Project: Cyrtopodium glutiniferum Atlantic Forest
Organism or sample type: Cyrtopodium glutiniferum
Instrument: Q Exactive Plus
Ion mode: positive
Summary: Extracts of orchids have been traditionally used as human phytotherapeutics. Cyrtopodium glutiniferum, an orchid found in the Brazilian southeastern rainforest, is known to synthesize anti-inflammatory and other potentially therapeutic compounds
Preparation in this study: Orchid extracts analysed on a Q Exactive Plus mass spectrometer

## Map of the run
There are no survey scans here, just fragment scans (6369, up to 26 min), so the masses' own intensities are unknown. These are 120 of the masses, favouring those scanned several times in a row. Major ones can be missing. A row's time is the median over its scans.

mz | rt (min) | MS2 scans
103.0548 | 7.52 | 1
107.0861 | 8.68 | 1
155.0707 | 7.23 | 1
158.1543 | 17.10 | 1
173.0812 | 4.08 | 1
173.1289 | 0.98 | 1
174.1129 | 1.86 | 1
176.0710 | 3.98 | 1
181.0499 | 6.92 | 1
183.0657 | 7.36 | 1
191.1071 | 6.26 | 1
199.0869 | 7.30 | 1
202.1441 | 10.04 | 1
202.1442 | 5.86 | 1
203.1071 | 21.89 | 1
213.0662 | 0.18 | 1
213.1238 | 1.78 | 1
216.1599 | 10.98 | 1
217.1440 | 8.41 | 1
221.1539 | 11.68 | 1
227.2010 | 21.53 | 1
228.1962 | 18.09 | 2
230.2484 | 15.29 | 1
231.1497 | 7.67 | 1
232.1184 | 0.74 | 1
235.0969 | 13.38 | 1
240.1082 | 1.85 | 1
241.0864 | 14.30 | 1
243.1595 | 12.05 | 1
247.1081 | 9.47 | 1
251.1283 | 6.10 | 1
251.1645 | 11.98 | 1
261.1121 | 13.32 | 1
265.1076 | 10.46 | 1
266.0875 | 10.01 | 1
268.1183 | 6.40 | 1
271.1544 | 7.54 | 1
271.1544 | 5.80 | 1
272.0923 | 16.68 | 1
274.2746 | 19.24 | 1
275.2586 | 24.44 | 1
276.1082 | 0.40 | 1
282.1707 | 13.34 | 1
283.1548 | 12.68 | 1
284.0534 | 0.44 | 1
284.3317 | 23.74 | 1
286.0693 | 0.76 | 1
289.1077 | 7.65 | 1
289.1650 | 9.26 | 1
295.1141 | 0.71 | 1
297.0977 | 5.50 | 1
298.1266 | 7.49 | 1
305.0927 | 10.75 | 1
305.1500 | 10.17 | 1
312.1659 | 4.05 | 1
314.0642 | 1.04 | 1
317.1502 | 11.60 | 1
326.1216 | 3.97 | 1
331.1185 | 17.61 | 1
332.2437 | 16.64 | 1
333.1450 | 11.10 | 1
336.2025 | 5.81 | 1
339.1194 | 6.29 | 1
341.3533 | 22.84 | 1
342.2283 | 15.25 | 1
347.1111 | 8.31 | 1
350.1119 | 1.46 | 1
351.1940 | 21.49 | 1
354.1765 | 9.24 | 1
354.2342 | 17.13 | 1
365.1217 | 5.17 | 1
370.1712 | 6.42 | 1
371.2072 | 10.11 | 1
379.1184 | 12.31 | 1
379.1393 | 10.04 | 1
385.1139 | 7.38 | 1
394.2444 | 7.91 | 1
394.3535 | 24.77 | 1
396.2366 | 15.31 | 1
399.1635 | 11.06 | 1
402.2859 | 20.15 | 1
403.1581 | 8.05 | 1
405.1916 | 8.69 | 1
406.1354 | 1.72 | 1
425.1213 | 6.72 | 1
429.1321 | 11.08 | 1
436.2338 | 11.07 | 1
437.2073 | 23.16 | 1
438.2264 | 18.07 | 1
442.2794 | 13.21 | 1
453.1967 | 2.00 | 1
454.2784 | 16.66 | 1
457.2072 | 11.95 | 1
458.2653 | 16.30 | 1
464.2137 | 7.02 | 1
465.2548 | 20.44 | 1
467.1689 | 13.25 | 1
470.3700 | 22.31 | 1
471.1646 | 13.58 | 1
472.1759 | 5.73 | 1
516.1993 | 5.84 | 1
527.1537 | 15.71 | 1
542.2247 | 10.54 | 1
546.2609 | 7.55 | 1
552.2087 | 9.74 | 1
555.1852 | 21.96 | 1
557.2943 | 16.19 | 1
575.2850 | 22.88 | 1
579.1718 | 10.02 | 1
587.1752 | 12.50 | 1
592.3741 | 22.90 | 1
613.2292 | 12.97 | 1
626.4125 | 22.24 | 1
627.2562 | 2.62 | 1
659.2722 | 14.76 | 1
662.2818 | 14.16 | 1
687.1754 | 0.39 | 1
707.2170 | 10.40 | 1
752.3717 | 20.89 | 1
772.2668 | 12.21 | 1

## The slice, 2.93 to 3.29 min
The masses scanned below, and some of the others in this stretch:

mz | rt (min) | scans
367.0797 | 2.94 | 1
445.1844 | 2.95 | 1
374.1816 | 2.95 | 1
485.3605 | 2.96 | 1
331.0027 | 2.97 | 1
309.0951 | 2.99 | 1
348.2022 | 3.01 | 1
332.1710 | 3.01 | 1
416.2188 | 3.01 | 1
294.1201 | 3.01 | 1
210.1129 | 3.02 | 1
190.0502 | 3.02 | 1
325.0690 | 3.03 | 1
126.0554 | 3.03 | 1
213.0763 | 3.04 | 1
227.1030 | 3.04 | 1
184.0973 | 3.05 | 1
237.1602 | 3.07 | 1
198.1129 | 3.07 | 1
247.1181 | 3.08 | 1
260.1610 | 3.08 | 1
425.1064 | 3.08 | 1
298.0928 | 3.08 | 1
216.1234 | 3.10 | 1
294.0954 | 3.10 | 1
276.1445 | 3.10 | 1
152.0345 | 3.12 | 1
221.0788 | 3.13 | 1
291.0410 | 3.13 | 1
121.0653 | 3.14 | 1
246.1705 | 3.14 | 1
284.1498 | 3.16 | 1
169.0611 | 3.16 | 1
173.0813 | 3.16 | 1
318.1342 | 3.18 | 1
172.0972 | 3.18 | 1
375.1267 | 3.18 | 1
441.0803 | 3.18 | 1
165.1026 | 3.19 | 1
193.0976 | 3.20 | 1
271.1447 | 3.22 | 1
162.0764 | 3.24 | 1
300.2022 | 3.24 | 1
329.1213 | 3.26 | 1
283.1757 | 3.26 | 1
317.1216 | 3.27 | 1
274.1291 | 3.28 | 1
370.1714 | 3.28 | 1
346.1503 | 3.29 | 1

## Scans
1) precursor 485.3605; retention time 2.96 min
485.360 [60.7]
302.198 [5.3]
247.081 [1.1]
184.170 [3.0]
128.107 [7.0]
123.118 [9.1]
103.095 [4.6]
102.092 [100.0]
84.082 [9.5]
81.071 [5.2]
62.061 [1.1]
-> C26H49N2O6+; most likely C26H48N2O6 as [M+H]+. No structure assigned.
Peaks: 485.360 = precursor | 302.198 = C15H28NO5+ | 128.107 = C7H14NO+ | 123.118 = C9H15+ | 102.092 = C5H12NO+ | 84.082 = C5H10N+ | 81.071 = C6H9+
Structure candidates for C26H48N2O6 [M+H]+, most likely first: CC1(C)CC(OC(=O)CCC(=O)OC2CC(C)(C)N(CCO)C(C)(C)C2)CC(C)(C)N1CCO 0.56 | CCON1C(C)(C)CC(OC(=O)CCC(=O)OC2CC(C)(C)N(OCC)C(C)(C)C2)CC1(C)C 0.04 | other 0.40

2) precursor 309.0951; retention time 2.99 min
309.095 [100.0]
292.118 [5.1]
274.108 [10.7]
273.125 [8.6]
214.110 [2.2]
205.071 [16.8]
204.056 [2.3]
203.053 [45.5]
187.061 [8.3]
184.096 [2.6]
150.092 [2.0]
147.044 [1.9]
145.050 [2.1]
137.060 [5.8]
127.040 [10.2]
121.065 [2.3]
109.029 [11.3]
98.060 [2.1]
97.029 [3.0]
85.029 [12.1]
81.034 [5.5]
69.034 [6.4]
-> C13H18NaO7+; most likely C13H18O7 as [M+Na]+. No structure assigned.
Peaks: 309.095 = precursor | 205.071 = C8H13O6+ | 203.053 = C6H12NaO6+ | 187.061 = C8H11O5+ | 147.044 = C9H7O2+ | 145.050 = C6H9O4+ | 137.060 = C8H9O2+ | 127.040 = C6H7O3+ | 121.065 = C8H9O+ | 109.029 = C6H5O2+ | 97.029 = C5H5O2+ | 85.029 = C4H5O2+ | 81.034 = C5H5O+ | 69.034 = C4H5O+

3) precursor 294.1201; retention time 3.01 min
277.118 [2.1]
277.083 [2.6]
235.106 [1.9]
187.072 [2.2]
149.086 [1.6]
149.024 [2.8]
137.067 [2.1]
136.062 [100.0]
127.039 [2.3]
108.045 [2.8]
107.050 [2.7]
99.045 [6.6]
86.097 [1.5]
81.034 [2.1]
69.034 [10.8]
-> C12H16N5O4+; most likely C12H15N5O4 as [M+H]+. No structure assigned.
Peaks: 136.062 = C5H6N5+ | 99.045 = C5H7O2+ | 69.034 = C4H5O+
Structure candidates for C12H15N5O4 [M+H]+, most likely first: COC(=O)C1CC(n2cnc3c(N)ncnc32)OC1CO 0.23 | CC(=O)OC1CC(n2cnc3c(N)ncnc32)OC1CO 0.03 | other 0.74

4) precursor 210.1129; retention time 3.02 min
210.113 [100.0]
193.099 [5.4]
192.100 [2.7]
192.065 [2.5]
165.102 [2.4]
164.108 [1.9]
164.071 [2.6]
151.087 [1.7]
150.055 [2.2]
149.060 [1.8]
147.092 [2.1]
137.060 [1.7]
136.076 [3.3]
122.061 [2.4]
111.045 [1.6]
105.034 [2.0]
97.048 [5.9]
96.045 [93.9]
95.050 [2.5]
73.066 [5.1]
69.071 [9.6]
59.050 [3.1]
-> Tentative composition C11H16NO3+.
Peaks: 210.113 = precursor | 96.045 = C5H6NO+ | 73.066 = C4H9O+ | 69.071 = C5H9+
Structure candidates for C11H15NO3 [M+H]+, most likely first: 6-(4-oxo-1-pyridinyl)hexanoic acid, O=C(O)CCCCCn1ccc(=O)cc1 0.11 | 6-pyridin-3-yloxyhexanoic acid, O=C(O)CCCCCOc1cccnc1 0.05 | other 0.84

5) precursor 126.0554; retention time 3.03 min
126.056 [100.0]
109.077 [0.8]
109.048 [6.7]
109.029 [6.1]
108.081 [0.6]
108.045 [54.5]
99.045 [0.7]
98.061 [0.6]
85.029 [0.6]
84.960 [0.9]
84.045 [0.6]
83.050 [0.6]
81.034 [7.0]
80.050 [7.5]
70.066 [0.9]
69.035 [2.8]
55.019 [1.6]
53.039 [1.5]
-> The ion is C6H8NO2+. Possibly formed in the source.
Peaks: 126.056 = precursor | 109.029 = C6H5O2+ | 108.045 = C6H6NO+ | 81.034 = C5H5O+ | 80.050 = C5H6N+ | 69.035 = C4H5O+

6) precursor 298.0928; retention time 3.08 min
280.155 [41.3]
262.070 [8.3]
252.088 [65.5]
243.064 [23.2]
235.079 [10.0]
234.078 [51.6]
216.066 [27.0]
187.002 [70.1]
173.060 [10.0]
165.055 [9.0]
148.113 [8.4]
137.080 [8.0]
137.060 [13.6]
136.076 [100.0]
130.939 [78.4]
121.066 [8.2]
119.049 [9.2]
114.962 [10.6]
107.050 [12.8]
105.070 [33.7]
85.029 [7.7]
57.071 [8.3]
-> C13H16NO7+; most likely C13H15NO7 as [M+H]+. No structure assigned.
Peaks: 252.088 = C12H14NO5+ | 234.078 = C12H12NO4+ | 216.066 = C12H10NO3+ | 173.060 = C11H9O2+ | 165.055 = C9H9O3+ | 148.113 = C10H14N+ | 137.060 = C8H9O2+ | 136.076 = C8H10NO+ | 121.066 = C8H9O+ | 119.049 = C8H7O+ | 107.050 = C7H7O+ | 105.070 = C8H9+ | 85.029 = C4H5O2+ | 57.071 = C4H9+

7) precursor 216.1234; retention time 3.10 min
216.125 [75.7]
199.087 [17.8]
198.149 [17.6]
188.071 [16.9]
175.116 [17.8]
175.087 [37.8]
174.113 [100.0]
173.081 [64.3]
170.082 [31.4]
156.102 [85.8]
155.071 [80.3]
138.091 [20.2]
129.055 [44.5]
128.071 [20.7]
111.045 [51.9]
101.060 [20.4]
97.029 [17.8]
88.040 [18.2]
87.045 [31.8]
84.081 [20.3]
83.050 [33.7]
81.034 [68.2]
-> The ion is C10H18NO4+.
Peaks: 216.125 = precursor | 174.113 = C8H16NO3+ | 173.081 = C8H13O4+ | 170.082 = C8H12NO3+ | 156.102 = C8H14NO2+ | 155.071 = C8H11O3+ | 138.091 = C8H12NO+ | 129.055 = C6H9O3+ | 128.071 = C6H10NO2+ | 111.045 = C6H7O2+ | 101.060 = C5H9O2+ | 97.029 = C5H5O2+ | 88.040 = C3H6NO2+ | 87.045 = C4H7O2+ | 84.081 = C5H10N+ | 83.050 = C5H7O+ | 81.034 = C5H5O+

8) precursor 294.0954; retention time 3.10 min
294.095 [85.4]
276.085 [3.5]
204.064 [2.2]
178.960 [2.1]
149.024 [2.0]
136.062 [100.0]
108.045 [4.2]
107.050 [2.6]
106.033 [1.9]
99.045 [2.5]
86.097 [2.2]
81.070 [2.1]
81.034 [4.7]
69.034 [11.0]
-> Tentative composition C12H17NNaO6+. This ion alone may not settle the call. Some main peaks are unassigned, so the spectrum may be mixed.

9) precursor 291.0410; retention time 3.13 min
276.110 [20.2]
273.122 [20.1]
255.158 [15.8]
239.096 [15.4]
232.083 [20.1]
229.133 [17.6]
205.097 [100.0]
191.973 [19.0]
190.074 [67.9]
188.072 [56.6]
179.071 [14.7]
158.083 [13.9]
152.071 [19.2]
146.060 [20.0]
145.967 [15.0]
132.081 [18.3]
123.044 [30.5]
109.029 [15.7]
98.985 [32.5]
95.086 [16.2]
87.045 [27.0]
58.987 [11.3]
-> Fragments with one fitting formula: 123.044 C7H7O2+, 109.029 C6H5O2+, 87.045 C4H7O2+. No confident formula. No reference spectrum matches.

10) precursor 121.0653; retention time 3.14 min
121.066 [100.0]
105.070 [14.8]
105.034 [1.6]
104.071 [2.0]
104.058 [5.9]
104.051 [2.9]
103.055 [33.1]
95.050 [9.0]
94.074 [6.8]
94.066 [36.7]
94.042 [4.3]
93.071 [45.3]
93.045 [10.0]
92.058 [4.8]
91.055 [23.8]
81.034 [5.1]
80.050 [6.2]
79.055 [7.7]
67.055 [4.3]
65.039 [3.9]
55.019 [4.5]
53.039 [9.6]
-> The ion is C8H9O+. Possibly formed in the source.
Peaks: 121.066 = precursor | 103.055 = C8H7+ | 95.050 = C6H7O+ | 93.071 = C7H9+ | 91.055 = C7H7+ | 81.034 = C5H5O+ | 79.055 = C6H7+ | 67.055 = C5H7+ | 65.039 = C5H5+ | 55.019 = C3H3O+ | 53.039 = C4H5+

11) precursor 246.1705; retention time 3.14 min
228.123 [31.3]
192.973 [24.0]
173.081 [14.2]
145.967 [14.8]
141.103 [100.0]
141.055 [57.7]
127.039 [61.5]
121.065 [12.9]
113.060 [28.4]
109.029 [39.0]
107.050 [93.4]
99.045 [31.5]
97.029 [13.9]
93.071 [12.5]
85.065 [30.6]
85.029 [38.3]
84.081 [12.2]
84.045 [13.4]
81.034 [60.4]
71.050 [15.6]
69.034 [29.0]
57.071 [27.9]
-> Tentative composition C12H24NO4+. The call may need more than this one scan.
Peaks: 173.081 = C8H13O4+ | 127.039 = C6H7O3+ | 121.065 = C8H9O+ | 113.060 = C6H9O2+ | 109.029 = C6H5O2+ | 107.050 = C7H7O+ | 99.045 = C5H7O2+ | 97.029 = C5H5O2+ | 93.071 = C7H9+ | 85.065 = C5H9O+ | 85.029 = C4H5O2+ | 81.034 = C5H5O+ | 71.050 = C4H7O+ | 69.034 = C4H5O+ | 57.071 = C4H9+
Structure candidates for C12H20O4 [M+NH4]+, most likely first: 11-hydroxy-9,10-dihydrojasmonic acid, CC(O)CCCC1C(=O)CCC1CC(=O)O 0.12 | other 0.88

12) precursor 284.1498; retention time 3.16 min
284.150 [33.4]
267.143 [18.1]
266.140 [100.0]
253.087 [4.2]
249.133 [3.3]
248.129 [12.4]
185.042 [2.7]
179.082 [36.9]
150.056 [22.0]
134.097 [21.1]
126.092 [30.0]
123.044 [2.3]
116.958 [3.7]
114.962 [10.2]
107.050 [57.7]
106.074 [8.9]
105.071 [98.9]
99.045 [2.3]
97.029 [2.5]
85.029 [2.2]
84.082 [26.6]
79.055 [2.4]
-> C14H22NO5+; most likely C14H21NO5 as [M+H]+. No structure assigned.
Peaks: 284.150 = precursor | 266.140 = C14H20NO4+ | 248.129 = C14H18NO3+ | 150.056 = C8H8NO2+ | 134.097 = C9H12N+ | 126.092 = C7H12NO+ | 107.050 = C7H7O+ | 105.071 = C8H9+ | 84.082 = C5H10N+

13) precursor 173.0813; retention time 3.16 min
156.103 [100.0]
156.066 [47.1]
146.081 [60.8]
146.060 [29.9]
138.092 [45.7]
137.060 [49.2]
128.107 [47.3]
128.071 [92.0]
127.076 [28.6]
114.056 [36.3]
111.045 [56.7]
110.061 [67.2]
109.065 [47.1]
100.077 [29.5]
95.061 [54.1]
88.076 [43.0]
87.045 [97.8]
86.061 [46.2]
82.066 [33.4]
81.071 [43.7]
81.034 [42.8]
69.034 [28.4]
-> The ion at 87.045 would be the monomer if this is a proton-bound dimer. Precursor loses 2 H2O to 137.060, CH2O2 to 127.076, CH2O2 + H2O to 109.065. Fragments with one fitting formula: 138.092 C8H12NO+, 128.071 C6H10NO2+, 114.056 C5H8NO2+, 111.045 C6H7O2+, 110.061 C6H8NO+, 109.065 C7H9O+, 100.077 C5H10NO+, 95.061 C5H7N2+, 87.045 C4H7O2+, 82.066 C5H8N+, 81.071 C6H9+, 81.034 C5H5O+. No confident formula. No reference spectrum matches.

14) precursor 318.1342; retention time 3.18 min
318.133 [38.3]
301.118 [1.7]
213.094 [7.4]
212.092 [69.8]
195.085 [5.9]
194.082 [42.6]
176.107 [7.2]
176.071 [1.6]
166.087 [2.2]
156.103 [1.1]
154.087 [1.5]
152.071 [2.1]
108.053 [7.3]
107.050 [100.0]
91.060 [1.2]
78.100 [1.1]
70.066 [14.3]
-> Tentative composition C17H20NO5+.
Peaks: 318.133 = precursor | 212.092 = C10H14NO4+ | 194.082 = C10H12NO3+ | 176.107 = C11H14NO+ | 107.050 = C7H7O+ | 70.066 = C4H8N+

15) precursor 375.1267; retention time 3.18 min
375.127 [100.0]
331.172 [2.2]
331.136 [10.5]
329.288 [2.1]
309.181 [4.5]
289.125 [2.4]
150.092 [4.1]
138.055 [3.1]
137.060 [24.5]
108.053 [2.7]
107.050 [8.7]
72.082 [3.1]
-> C14H24NaO10+; most likely C14H24O10 as [M+Na]+. No structure assigned. This ion alone may not settle the call.
Peaks: 375.127 = precursor | 137.060 = C8H9O2+ | 107.050 = C7H7O+

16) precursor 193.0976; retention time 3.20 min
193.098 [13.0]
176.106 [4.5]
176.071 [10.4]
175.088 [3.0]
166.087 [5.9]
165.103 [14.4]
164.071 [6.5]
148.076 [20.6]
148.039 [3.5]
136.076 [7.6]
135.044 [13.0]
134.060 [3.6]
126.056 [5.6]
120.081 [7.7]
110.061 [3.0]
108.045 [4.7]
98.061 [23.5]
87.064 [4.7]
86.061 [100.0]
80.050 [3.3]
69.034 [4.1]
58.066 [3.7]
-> The ion is C10H13N2O2+.
Peaks: 193.098 = precursor | 176.071 = C10H10NO2+ | 166.087 = C9H12NO2+ | 165.103 = C9H13N2O+ | 164.071 = C9H10NO2+ | 148.076 = C9H10NO+ | 136.076 = C8H10NO+ | 135.044 = C8H7O2+ | 126.056 = C6H8NO2+ | 120.081 = C8H10N+ | 108.045 = C6H6NO+ | 98.061 = C5H8NO+ | 86.061 = C4H8NO+ | 69.034 = C4H5O+

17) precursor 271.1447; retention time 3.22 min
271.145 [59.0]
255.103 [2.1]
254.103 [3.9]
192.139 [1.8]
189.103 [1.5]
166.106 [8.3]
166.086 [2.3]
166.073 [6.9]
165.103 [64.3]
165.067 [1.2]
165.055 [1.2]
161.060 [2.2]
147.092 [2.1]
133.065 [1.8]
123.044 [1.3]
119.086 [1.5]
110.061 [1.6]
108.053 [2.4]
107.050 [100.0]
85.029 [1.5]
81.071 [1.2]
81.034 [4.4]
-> C16H19N2O2+; most likely C16H18N2O2 as [M+H]+. No structure assigned.
Peaks: 271.145 = precursor | 165.103 = C9H13N2O+ | 107.050 = C7H7O+ | 81.034 = C5H5O+

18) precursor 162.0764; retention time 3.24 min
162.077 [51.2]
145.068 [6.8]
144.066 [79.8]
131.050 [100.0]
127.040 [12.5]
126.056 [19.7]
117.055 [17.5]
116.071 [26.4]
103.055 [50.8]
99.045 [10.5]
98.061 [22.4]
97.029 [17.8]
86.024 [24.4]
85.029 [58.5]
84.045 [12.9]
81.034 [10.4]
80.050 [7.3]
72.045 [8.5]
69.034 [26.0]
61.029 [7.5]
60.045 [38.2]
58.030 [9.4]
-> The ion is C6H12NO4+.
Peaks: 162.077 = precursor | 144.066 = C6H10NO3+ | 127.040 = C6H7O3+ | 126.056 = C6H8NO2+ | 117.055 = C5H9O3+ | 116.071 = C5H10NO2+ | 99.045 = C5H7O2+ | 98.061 = C5H8NO+ | 97.029 = C5H5O2+ | 86.024 = C3H4NO2+ | 85.029 = C4H5O2+ | 84.045 = C4H6NO+ | 81.034 = C5H5O+ | 80.050 = C5H6N+ | 72.045 = C3H6NO+ | 69.034 = C4H5O+ | 61.029 = C2H5O2+ | 60.045 = C2H6NO+ | 58.030 = C2H4NO+
Structure candidates, most likely first: 2-amino-3,4,5,6-tetrahydroxyhexanal, NC(C=O)C(O)C(O)C(O)CO as [M+H-H2O]+ 0.11 | Glucosamine, NC1C(O)OC(CO)C(O)C1O as [M+H-H2O]+ 0.05 | 3-amino-2,3-dideoxy-scyllo-inosose, NC1CC(=O)C(O)C(O)C1O as [M+H]+ 0.03 | other 0.81

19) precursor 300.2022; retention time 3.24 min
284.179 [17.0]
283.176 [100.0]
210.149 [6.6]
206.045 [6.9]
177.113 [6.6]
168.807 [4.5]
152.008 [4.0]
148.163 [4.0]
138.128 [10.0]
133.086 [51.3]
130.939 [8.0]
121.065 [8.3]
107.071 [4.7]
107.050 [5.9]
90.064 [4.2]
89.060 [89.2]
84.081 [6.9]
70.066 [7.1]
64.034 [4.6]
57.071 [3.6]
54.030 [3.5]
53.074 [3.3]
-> [M+NH4]+ of C12H26O7; best candidate, uncertain: Hexaethylene glycol, OCCOCCOCCOCCOCCOCCO.
Peaks: 283.176 = C12H27O7+ | 210.149 = C12H20NO2+ | 133.086 = C6H13O3+ | 121.065 = C8H9O+ | 107.071 = C4H11O3+ | 107.050 = C7H7O+ | 89.060 = C4H9O2+
Structure candidates for C12H26O7 [M+NH4]+, most likely first: Hexaethylene glycol, OCCOCCOCCOCCOCCOCCO 0.68 | other 0.32

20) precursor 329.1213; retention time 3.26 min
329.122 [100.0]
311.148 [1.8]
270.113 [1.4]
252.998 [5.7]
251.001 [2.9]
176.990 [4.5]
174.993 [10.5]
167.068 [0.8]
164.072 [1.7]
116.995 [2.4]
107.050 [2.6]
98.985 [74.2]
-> Tentative composition C13H22NaO8+.

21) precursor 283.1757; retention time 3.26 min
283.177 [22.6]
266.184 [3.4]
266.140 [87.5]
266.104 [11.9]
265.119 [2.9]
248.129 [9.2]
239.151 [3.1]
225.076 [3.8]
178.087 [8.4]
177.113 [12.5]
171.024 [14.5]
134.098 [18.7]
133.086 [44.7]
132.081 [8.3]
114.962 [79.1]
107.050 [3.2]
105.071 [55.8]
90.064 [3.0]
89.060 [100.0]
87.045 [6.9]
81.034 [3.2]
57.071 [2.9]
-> Likely Hexaethylene glycol, OCCOCCOCCOCCOCCOCCO or a close isomer (C12H26O7, [M+H]+).
Peaks: 283.177 = precursor | 177.113 = C8H17O4+ | 133.086 = C6H13O3+ | 105.071 = C8H9+ | 89.060 = C4H9O2+ | 87.045 = C4H7O2+
Structure candidates for C12H26O7 [M+H]+, most likely first: Hexaethylene glycol, OCCOCCOCCOCCOCCOCCO 0.31 | other 0.69

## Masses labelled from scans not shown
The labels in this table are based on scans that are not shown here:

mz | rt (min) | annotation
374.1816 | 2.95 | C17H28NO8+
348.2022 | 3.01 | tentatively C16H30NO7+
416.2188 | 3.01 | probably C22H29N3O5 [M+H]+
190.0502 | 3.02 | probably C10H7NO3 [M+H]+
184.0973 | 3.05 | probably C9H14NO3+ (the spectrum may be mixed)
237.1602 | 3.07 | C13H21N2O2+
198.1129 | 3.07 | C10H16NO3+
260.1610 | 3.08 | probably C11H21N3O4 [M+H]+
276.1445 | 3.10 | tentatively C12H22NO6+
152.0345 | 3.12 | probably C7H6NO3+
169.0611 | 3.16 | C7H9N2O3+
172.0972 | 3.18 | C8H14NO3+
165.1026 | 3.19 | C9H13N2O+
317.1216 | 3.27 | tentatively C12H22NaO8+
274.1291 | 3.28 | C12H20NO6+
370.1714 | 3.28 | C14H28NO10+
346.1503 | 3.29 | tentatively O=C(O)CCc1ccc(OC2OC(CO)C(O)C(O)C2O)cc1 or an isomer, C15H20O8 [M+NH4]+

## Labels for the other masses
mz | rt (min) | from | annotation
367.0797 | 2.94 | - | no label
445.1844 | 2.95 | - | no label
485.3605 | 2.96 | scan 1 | probably C26H48N2O6 [M+H]+
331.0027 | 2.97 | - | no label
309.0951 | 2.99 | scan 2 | probably C13H18O7 [M+Na]+
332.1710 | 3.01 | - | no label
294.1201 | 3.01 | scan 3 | probably C12H15N5O4 [M+H]+
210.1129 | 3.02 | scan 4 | tentatively C11H16NO3+
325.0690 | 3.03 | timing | probably [M+K]+ of the molecule that gives 309.0951 (C13H18O7)
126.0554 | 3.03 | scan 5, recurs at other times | C6H8NO2+ (perhaps background, or a peak's tail)
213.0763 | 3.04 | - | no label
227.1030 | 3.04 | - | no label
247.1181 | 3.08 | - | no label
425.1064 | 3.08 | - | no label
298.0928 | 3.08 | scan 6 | probably C13H15NO7 [M+H]+
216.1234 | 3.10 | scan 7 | C10H18NO4+
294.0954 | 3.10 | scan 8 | tentatively C12H17NNaO6+ (the spectrum may be mixed)
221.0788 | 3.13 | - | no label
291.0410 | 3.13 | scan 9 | no label
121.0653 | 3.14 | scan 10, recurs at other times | C8H9O+ (perhaps background, or a peak's tail)
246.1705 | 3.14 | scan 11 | tentatively C12H24NO4+
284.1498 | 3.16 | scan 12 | probably C14H21NO5 [M+H]+
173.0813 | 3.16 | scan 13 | no label
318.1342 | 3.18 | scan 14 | tentatively C17H20NO5+
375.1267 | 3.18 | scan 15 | probably C14H24O10 [M+Na]+
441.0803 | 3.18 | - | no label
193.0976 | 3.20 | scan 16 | C10H13N2O2+
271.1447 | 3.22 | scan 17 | probably C16H18N2O2 [M+H]+
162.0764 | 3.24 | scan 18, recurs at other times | C6H12NO4+ (perhaps background, or a peak's tail)
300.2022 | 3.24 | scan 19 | tentatively Hexaethylene glycol, C12H26O7 [M+NH4]+, usually a lab contaminant
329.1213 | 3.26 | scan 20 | tentatively C13H22NaO8+
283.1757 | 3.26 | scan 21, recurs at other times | likely Hexaethylene glycol or an isomer, C12H26O7 [M+H]+, usually a lab contaminant (perhaps background, or a peak's tail)

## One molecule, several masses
- At 2.99 min, 2 masses probably come from one molecule, C13H18O7: 309.0951 [M+Na]+ and 325.0690 [M+K]+.